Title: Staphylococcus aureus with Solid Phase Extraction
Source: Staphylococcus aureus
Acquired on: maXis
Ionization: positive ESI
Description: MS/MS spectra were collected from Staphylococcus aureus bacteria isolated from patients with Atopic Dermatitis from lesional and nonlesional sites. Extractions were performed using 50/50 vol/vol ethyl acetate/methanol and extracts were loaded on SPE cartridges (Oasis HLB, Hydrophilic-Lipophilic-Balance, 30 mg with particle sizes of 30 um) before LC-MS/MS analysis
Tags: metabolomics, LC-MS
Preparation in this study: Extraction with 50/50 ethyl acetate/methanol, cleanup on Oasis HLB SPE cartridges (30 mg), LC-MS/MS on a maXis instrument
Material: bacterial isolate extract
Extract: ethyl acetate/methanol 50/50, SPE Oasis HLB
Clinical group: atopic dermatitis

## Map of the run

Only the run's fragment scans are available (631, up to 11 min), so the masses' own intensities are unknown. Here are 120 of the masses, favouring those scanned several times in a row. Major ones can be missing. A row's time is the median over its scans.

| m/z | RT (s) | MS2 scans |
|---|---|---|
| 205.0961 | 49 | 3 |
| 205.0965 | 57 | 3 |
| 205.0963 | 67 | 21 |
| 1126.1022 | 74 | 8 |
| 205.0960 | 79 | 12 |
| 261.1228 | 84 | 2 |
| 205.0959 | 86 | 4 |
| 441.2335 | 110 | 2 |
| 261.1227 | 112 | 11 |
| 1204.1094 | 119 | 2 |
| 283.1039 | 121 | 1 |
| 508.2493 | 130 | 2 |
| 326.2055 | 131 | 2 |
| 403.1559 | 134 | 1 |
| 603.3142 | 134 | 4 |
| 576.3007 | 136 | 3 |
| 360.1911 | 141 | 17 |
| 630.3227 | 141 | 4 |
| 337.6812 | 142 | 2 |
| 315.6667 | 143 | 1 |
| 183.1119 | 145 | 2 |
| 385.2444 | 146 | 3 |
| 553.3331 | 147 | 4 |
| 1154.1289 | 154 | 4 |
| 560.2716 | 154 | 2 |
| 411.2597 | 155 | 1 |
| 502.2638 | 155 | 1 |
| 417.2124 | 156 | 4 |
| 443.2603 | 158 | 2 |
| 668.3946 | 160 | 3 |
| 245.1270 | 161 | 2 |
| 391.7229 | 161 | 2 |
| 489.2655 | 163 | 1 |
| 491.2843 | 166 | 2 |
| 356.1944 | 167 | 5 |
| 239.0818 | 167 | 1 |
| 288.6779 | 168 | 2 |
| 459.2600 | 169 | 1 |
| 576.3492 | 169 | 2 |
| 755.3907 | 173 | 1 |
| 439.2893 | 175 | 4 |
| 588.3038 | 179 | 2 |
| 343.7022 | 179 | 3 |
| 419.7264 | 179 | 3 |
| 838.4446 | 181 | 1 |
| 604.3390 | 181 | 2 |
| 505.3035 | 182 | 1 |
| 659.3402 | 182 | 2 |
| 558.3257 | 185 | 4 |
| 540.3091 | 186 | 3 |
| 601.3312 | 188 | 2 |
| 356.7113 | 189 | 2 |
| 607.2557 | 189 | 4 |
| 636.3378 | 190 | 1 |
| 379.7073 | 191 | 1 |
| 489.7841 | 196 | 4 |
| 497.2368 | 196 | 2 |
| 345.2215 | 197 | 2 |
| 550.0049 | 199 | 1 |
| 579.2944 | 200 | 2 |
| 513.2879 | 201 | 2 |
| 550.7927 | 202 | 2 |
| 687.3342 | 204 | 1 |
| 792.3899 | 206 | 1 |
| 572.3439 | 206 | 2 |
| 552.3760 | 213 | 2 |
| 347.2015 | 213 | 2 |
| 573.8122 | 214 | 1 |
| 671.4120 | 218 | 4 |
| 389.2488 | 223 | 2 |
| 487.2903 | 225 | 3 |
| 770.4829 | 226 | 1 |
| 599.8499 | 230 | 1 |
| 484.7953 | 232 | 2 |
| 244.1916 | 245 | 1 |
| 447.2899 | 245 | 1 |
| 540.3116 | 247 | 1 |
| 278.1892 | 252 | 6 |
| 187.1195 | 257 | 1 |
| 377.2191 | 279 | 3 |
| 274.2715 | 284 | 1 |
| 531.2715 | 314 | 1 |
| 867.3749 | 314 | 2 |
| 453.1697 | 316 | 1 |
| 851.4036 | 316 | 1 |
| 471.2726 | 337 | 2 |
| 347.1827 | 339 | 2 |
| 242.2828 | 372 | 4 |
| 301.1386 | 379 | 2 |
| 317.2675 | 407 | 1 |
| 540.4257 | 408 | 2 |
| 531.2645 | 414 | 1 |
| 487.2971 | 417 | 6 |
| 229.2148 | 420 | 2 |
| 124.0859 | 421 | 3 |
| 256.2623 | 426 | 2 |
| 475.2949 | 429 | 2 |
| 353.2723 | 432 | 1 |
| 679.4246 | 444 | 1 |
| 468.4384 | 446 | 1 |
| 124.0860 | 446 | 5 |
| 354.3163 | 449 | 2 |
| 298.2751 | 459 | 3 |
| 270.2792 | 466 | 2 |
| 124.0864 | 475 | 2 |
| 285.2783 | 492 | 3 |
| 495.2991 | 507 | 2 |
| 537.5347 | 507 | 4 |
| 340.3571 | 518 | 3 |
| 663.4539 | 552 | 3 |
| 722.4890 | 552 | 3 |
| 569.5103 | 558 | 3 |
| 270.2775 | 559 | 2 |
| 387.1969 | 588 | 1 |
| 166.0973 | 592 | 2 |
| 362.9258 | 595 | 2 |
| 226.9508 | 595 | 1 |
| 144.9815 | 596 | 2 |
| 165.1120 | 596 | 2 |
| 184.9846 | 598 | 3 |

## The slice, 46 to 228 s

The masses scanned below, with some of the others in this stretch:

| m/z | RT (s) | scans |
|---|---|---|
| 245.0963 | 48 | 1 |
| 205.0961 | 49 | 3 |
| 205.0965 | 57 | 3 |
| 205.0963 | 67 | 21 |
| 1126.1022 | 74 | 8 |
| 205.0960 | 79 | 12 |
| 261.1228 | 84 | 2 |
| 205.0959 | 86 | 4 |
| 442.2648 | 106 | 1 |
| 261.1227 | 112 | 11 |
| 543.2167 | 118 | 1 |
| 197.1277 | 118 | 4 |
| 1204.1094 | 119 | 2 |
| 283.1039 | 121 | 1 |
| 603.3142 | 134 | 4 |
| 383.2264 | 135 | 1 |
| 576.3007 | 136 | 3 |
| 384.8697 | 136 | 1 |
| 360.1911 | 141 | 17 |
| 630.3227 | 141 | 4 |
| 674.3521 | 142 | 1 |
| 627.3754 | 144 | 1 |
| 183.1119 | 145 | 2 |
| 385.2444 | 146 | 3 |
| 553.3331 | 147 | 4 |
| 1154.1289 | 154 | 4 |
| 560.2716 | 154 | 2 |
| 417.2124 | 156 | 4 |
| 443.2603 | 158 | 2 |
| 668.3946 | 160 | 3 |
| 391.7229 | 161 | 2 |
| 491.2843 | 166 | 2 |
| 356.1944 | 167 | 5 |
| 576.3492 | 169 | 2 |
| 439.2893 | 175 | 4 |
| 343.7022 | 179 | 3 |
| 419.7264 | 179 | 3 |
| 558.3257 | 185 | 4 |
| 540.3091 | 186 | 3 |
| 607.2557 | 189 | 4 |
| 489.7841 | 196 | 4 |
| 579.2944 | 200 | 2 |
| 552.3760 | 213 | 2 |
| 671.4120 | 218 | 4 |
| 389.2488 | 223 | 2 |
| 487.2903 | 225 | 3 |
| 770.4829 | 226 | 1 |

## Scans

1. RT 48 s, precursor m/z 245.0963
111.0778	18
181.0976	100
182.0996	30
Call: C10H17N2O3S+; most likely C10H16N2O3S as [M+H]+. No structure assigned. A better scan would help confirm this. Estimated probability 0.77.
Assigned peaks: 181.0976 C9H13N2O2+ (loss of CH4OS)

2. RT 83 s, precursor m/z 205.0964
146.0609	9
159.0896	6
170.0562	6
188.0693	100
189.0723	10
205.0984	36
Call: [M+H]+ of C11H12N2O2, probably Tryptophan, NC(Cc1c[nH]c2ccccc12)C(=O)O. Estimated probability 0.78. Class: Indoles and derivatives.
Candidates for C11H12N2O2 [M+H]+, with the chance of each: Tryptophan, NC(Cc1c[nH]c2ccccc12)C(=O)O, p=78%; other, p=22%
Assigned peaks: 205.0984 C11H13N2O2+ precursor; 188.0693 C11H10NO2+ (loss of NH3); 159.0896 C10H11N2+ tryptophan immonium; 146.0609 C9H8NO+ (loss of C2H5NO)

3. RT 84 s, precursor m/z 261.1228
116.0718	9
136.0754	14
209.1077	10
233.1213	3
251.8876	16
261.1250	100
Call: Tentative composition C14H17N2O3+.

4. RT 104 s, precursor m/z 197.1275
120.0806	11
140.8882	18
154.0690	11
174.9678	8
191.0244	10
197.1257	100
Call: Tentative composition C10H17N2O2+. A better scan would help confirm this.

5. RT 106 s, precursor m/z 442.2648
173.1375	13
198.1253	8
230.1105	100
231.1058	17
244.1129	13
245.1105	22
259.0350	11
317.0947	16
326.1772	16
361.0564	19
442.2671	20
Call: C20H36N5O6+; most likely C20H35N5O6 as [M+H]+. No structure assigned. A better scan would help confirm this. Estimated probability 0.75.
Candidates for C20H35N5O6 [M+H]+, with the chance of each: CCC(C)C(N)C(=O)NC(C(=O)N1CCCC1C(=O)NC(CC(N)=O)C(=O)O)C(C)C (in silico), p=8%; CC(C)CC(N)C(=O)NC(C(=O)N1CCCC1C(=O)NC(CC(N)=O)C(=O)O)C(C)C (in silico), p=4%; other, p=88%
Assigned peaks: 442.2671 C20H36N5O6+ precursor; 245.1105 C10H17N2O5+; 231.1058 C8H15N4O4+; 198.1253 C14H16N+; 173.1375 C7H17N4O+

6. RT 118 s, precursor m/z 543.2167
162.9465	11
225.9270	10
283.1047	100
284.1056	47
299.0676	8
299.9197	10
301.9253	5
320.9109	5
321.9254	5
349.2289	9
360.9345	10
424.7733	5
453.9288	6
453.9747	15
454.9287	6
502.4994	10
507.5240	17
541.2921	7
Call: Composition C28H32N4NaO6+; not identified further. A better scan would help confirm this. Estimated probability 0.96.
Assigned peaks: 349.2289 C23H29N2O+

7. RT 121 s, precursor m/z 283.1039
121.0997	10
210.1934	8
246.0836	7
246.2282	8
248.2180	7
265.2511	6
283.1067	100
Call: Composition C14H16N2NaO3+; not identified further. This ion alone may not settle the call.

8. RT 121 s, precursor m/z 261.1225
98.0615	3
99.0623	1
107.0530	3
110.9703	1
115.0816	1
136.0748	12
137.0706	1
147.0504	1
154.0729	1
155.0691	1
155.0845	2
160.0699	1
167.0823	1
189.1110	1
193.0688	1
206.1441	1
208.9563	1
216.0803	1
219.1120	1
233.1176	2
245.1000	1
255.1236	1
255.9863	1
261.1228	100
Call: [M+H]+ of C14H16N2O3; a weak lead is cyclo(tyrosyl-prolyl), O=C1NC(Cc2ccc(O)cc2)C(=O)N2CCCC12 or something close to it. Estimated probability 0.60. Class: Carboxylic acids and derivatives.
Candidates for C14H16N2O3 [M+H]+, with the chance of each: cyclo(tyrosyl-prolyl), O=C1NC(Cc2ccc(O)cc2)C(=O)N2CCCC12, p=39%; other, p=61%
Assigned peaks: 261.1228 C14H17N2O3+ precursor; 219.1120 C12H15N2O2+ (loss of C2H2O); 167.0823 C8H11N2O2+ (loss of C6H6O); 155.0845 C12H11+; 155.0691 C8H11O3+; 137.0706 C7H9N2O+; 136.0748 C8H10NO+; 98.0615 C5H8NO+

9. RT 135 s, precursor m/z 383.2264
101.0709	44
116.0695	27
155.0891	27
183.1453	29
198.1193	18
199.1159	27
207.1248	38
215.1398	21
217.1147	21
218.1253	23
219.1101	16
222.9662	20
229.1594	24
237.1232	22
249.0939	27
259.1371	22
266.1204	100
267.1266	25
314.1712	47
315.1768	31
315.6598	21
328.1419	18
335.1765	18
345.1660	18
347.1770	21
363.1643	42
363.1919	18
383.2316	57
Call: Fragments with one fitting formula: 116.0695 C5H10NO2+, 101.0709 C4H9N2O+.

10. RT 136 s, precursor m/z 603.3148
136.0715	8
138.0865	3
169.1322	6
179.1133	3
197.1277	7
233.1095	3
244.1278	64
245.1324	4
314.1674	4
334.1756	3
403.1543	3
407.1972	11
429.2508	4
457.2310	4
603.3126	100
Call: Tentative composition C29H43N6O8+. A better scan would help confirm this. Estimated probability 0.72.
Candidates for C29H42N6O8 [M+H]+, with the chance of each: CC(C)C(N)C(=O)N1CCCC1C(=O)NC(Cc1ccc(O)cc1)C(=O)N1CCCC1C(=O)NC(CCC(N)=O)C(=O)O, p=24%; other, p=76%
Assigned peaks: 603.3126 C29H43N6O8+ precursor; 407.1972 C24H27N2O4+; 403.1543 C14H23N6O8+; 244.1278 C10H18N3O4+; 197.1277 C10H17N2O2+; 179.1133 C5H15N4O3+; 169.1322 C9H17N2O+; 138.0865 C3H12N3O3+; 136.0715 C3H10N3O3+

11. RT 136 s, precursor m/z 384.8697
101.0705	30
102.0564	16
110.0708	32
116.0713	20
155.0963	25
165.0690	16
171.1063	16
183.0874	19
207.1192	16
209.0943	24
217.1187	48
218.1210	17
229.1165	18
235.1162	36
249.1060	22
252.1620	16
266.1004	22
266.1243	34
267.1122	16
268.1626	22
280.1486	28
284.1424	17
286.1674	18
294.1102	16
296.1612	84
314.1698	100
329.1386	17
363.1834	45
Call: Fragments with one fitting formula: 116.0713 C5H10NO2+, 102.0564 C4H8NO2+, 101.0705 C4H9N2O+.

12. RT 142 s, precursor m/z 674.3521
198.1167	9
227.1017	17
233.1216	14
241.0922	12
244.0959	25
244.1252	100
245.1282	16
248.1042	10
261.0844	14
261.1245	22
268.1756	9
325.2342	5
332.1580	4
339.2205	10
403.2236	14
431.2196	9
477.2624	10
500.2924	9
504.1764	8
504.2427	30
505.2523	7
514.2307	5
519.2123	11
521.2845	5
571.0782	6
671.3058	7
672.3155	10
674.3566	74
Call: C32H48N7O9+; most likely C32H47N7O9 as [M+H]+. No structure assigned. A better scan would help confirm this. Estimated probability 0.73.
Candidates for C32H47N7O9 [M+H]+, with the chance of each: CC(N)C(=O)NC(C(=O)N1CCCC1C(=O)NC(Cc1ccc(O)cc1)C(=O)N1CCCC1C(=O)NC(CCC(N)=O)C(=O)O)C(C)C, p=25%; other, p=75%
Assigned peaks: 244.1252 C5H18N5O6+; 233.1216 C8H17N4O4+

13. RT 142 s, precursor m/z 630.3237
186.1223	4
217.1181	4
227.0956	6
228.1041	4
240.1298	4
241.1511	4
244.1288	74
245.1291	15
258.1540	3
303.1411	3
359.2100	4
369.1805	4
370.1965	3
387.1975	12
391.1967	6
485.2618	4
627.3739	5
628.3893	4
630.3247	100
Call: C30H44N7O8+; most likely C30H43N7O8 as [M+H]+. No structure assigned. Estimated probability 0.83. Class: Polypeptides. A better scan would help confirm this.
Candidates for C30H43N7O8 [M+H]+, with the chance of each: NCCCCC(NC(=O)C1CCC(=O)N1)C(=O)NC(Cc1ccccc1)C(=O)N1CCCC1C(=O)NC(CCC(N)=O)C(=O)O (in silico), p=17%; other, p=83%
Assigned peaks: 630.3247 C30H44N7O8+ precursor; 369.1805 C21H25N2O4+; 240.1298 C6H18N5O5+; 186.1223 C8H16N3O2+

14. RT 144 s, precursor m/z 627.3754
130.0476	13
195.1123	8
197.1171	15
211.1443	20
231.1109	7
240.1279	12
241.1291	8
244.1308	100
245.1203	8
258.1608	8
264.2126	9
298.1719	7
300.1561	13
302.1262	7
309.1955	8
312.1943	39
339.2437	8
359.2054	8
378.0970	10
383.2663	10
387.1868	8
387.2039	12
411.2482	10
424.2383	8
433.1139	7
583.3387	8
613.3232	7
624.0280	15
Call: Tentative composition C29H51N6O9+. A better scan would help confirm this. Estimated probability 0.60.
Candidates for C29H50N6O9 [M+H]+, with the chance of each: CCC(C)C(NC(=O)C1CCCN1C(=O)C(N)C(C)C)C(=O)NC(C(=O)N1CCCC1C(=O)NC(C(=O)O)C(C)O)C(C)O, p=11%; other, p=89%
Assigned peaks: 583.3387 C27H47N6O8+ (loss of C2H4O); 387.1868 C16H27N4O7+; 339.2437 C22H31N2O+; 312.1943 C20H26NO2+; 309.1955 C20H25N2O+; 258.1608 C15H20N3O+; 240.1279 C6H18N5O5+; 231.1109 C13H15N2O2+; 211.1443 C11H19N2O2+; 197.1171 C11H17O3+; 195.1123 C10H15N2O2+

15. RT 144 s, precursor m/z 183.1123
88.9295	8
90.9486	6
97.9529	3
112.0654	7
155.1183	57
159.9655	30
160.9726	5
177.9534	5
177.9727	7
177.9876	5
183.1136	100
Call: Composition C9H15N2O2+; not identified further. A better scan would help confirm this.

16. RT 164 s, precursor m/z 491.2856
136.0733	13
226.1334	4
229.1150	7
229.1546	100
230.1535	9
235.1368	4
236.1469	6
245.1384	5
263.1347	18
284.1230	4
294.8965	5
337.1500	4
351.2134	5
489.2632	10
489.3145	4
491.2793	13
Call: C25H39N4O6+; most likely C25H38N4O6 as [M+H]+. No structure assigned. Estimated probability 0.91. Class: Carboxylic acids and derivatives.
Candidates for C25H38N4O6 [M+H]+, with the chance of each: tyrosyl-l-valyl-l-prolyl-l-leucine, CC(C)CC(NC(=O)C1CCCN1C(=O)C(NC(=O)C(N)Cc1ccc(O)cc1)C(C)C)C(=O)O, p=46%; CCC(C)C(NC(=O)C1CCCN1C(=O)C(NC(=O)C(N)Cc1ccc(O)cc1)C(C)C)C(=O)O (in silico), p=9%; other, p=45%
Assigned peaks: 491.2793 C25H39N4O6+ precursor; 351.2134 C20H31O5+; 337.1500 C15H21N4O5+; 284.1230 C12H18N3O5+; 263.1347 C9H19N4O5+; 236.1469 C10H22NO5+; 235.1368 C8H19N4O4+; 230.1535 C15H20NO+; 229.1546 C11H21N2O3+; 226.1334 C14H16N3+

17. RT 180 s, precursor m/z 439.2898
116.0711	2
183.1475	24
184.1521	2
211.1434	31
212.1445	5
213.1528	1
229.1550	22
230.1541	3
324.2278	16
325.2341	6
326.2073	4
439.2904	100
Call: C22H39N4O5+; most likely C22H38N4O5 as [M+H]+. No structure assigned. Estimated probability 0.95. Class: Polypeptides.
Candidates for C22H38N4O5 [M+H]+, with the chance of each: CC(C)CC(N)C(=O)N1CCCC1C(=O)NC(CC(C)C)C(=O)N1CCCC1C(=O)O (in silico), p=7%; CCC(C)C(N)C(=O)N1CCCC1C(=O)NC(CC(C)C)C(=O)N1CCCC1C(=O)O (in silico), p=4%; CCC(C)C(NC(=O)C1CCCN1C(=O)C(N)CC(C)C)C(=O)N1CCCC1C(=O)O (in silico), p=3%; other, p=86%
Assigned peaks: 439.2904 C22H39N4O5+ precursor; 324.2278 C17H30N3O3+; 230.1541 C15H20NO+; 229.1550 C11H21N2O3+; 211.1434 C11H19N2O2+; 183.1475 C10H19N2O+; 116.0711 C5H10NO2+

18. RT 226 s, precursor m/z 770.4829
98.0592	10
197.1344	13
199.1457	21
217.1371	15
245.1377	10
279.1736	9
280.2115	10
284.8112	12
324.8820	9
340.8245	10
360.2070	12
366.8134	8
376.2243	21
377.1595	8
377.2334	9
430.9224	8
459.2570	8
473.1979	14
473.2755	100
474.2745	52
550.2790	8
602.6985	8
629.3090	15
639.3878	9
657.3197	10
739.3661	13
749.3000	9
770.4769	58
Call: C40H64N7O8+; most likely C40H63N7O8 as [M+H]+. No structure assigned. Estimated probability 0.86. Class: Polypeptides. A better scan would help confirm this.
Candidates for C40H63N7O8 [M+H]+, with the chance of each: CC(C)CC(NC(=O)C(Cc1ccccc1)NC(=O)C1CCCN1C(=O)C1CCCN1C(=O)C(NC(=O)C(NC(=O)C(N)C(C)C)C(C)C)C(C)C)C(=O)O (in silico), p=13%; other, p=87%
Assigned peaks: 770.4769 C40H64N7O8+ precursor; 473.1979 C23H29N4O7+; 199.1457 C15H19+; 98.0592 C5H8NO+

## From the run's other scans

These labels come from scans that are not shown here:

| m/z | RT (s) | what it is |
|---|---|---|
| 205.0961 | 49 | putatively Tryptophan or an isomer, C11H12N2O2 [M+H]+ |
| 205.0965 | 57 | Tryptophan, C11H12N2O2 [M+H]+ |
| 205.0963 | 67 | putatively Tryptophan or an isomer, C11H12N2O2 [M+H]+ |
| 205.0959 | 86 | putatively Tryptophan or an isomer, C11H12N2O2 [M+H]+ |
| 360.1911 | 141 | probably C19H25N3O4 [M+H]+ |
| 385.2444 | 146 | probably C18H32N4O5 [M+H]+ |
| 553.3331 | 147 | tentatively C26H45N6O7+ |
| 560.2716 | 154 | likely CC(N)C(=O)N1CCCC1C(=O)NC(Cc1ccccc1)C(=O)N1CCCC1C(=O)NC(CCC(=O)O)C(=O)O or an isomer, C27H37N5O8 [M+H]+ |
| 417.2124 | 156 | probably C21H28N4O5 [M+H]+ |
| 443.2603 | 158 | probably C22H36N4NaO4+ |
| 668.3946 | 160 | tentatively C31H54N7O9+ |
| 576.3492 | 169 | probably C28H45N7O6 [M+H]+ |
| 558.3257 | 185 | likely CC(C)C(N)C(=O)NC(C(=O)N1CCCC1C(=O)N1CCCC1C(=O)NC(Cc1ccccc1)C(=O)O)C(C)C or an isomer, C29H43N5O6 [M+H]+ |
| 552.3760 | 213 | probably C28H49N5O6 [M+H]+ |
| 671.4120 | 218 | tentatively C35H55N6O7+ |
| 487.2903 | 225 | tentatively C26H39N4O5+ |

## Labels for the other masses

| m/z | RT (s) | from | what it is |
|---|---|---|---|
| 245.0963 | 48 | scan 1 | probably C10H16N2O3S [M+H]+ |
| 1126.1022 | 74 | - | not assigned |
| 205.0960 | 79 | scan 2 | likely Tryptophan, C11H12N2O2 [M+H]+ |
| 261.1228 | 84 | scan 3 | tentatively C14H17N2O3+ |
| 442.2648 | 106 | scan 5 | probably C20H35N5O6 [M+H]+ |
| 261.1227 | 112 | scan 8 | tentatively cyclo(tyrosyl-prolyl) or an isomer, C14H16N2O3 [M+H]+ |
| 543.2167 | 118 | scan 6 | probably C28H32N4NaO6+ |
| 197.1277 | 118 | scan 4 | tentatively C10H17N2O2+ |
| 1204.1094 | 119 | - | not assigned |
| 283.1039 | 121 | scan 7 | probably C14H16N2NaO3+ |
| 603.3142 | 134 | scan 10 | tentatively C29H43N6O8+ |
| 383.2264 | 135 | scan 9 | not assigned |
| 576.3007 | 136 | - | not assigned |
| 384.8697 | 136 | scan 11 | not assigned |
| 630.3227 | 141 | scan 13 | probably C30H43N7O8 [M+H]+ |
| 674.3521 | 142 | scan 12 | probably C32H47N7O9 [M+H]+ |
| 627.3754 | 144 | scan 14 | tentatively C29H51N6O9+ |
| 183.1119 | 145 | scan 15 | probably C9H15N2O2+ |
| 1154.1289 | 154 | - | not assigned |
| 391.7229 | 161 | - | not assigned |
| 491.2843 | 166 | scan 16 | probably C25H38N4O6 [M+H]+ |
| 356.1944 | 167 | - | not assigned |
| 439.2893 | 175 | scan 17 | probably C22H38N4O5 [M+H]+ |
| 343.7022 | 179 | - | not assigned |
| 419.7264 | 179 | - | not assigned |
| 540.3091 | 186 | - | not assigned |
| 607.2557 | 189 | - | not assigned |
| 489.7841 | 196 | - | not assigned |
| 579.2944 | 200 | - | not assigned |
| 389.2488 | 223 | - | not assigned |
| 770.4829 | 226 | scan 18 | probably C40H63N7O8 [M+H]+ |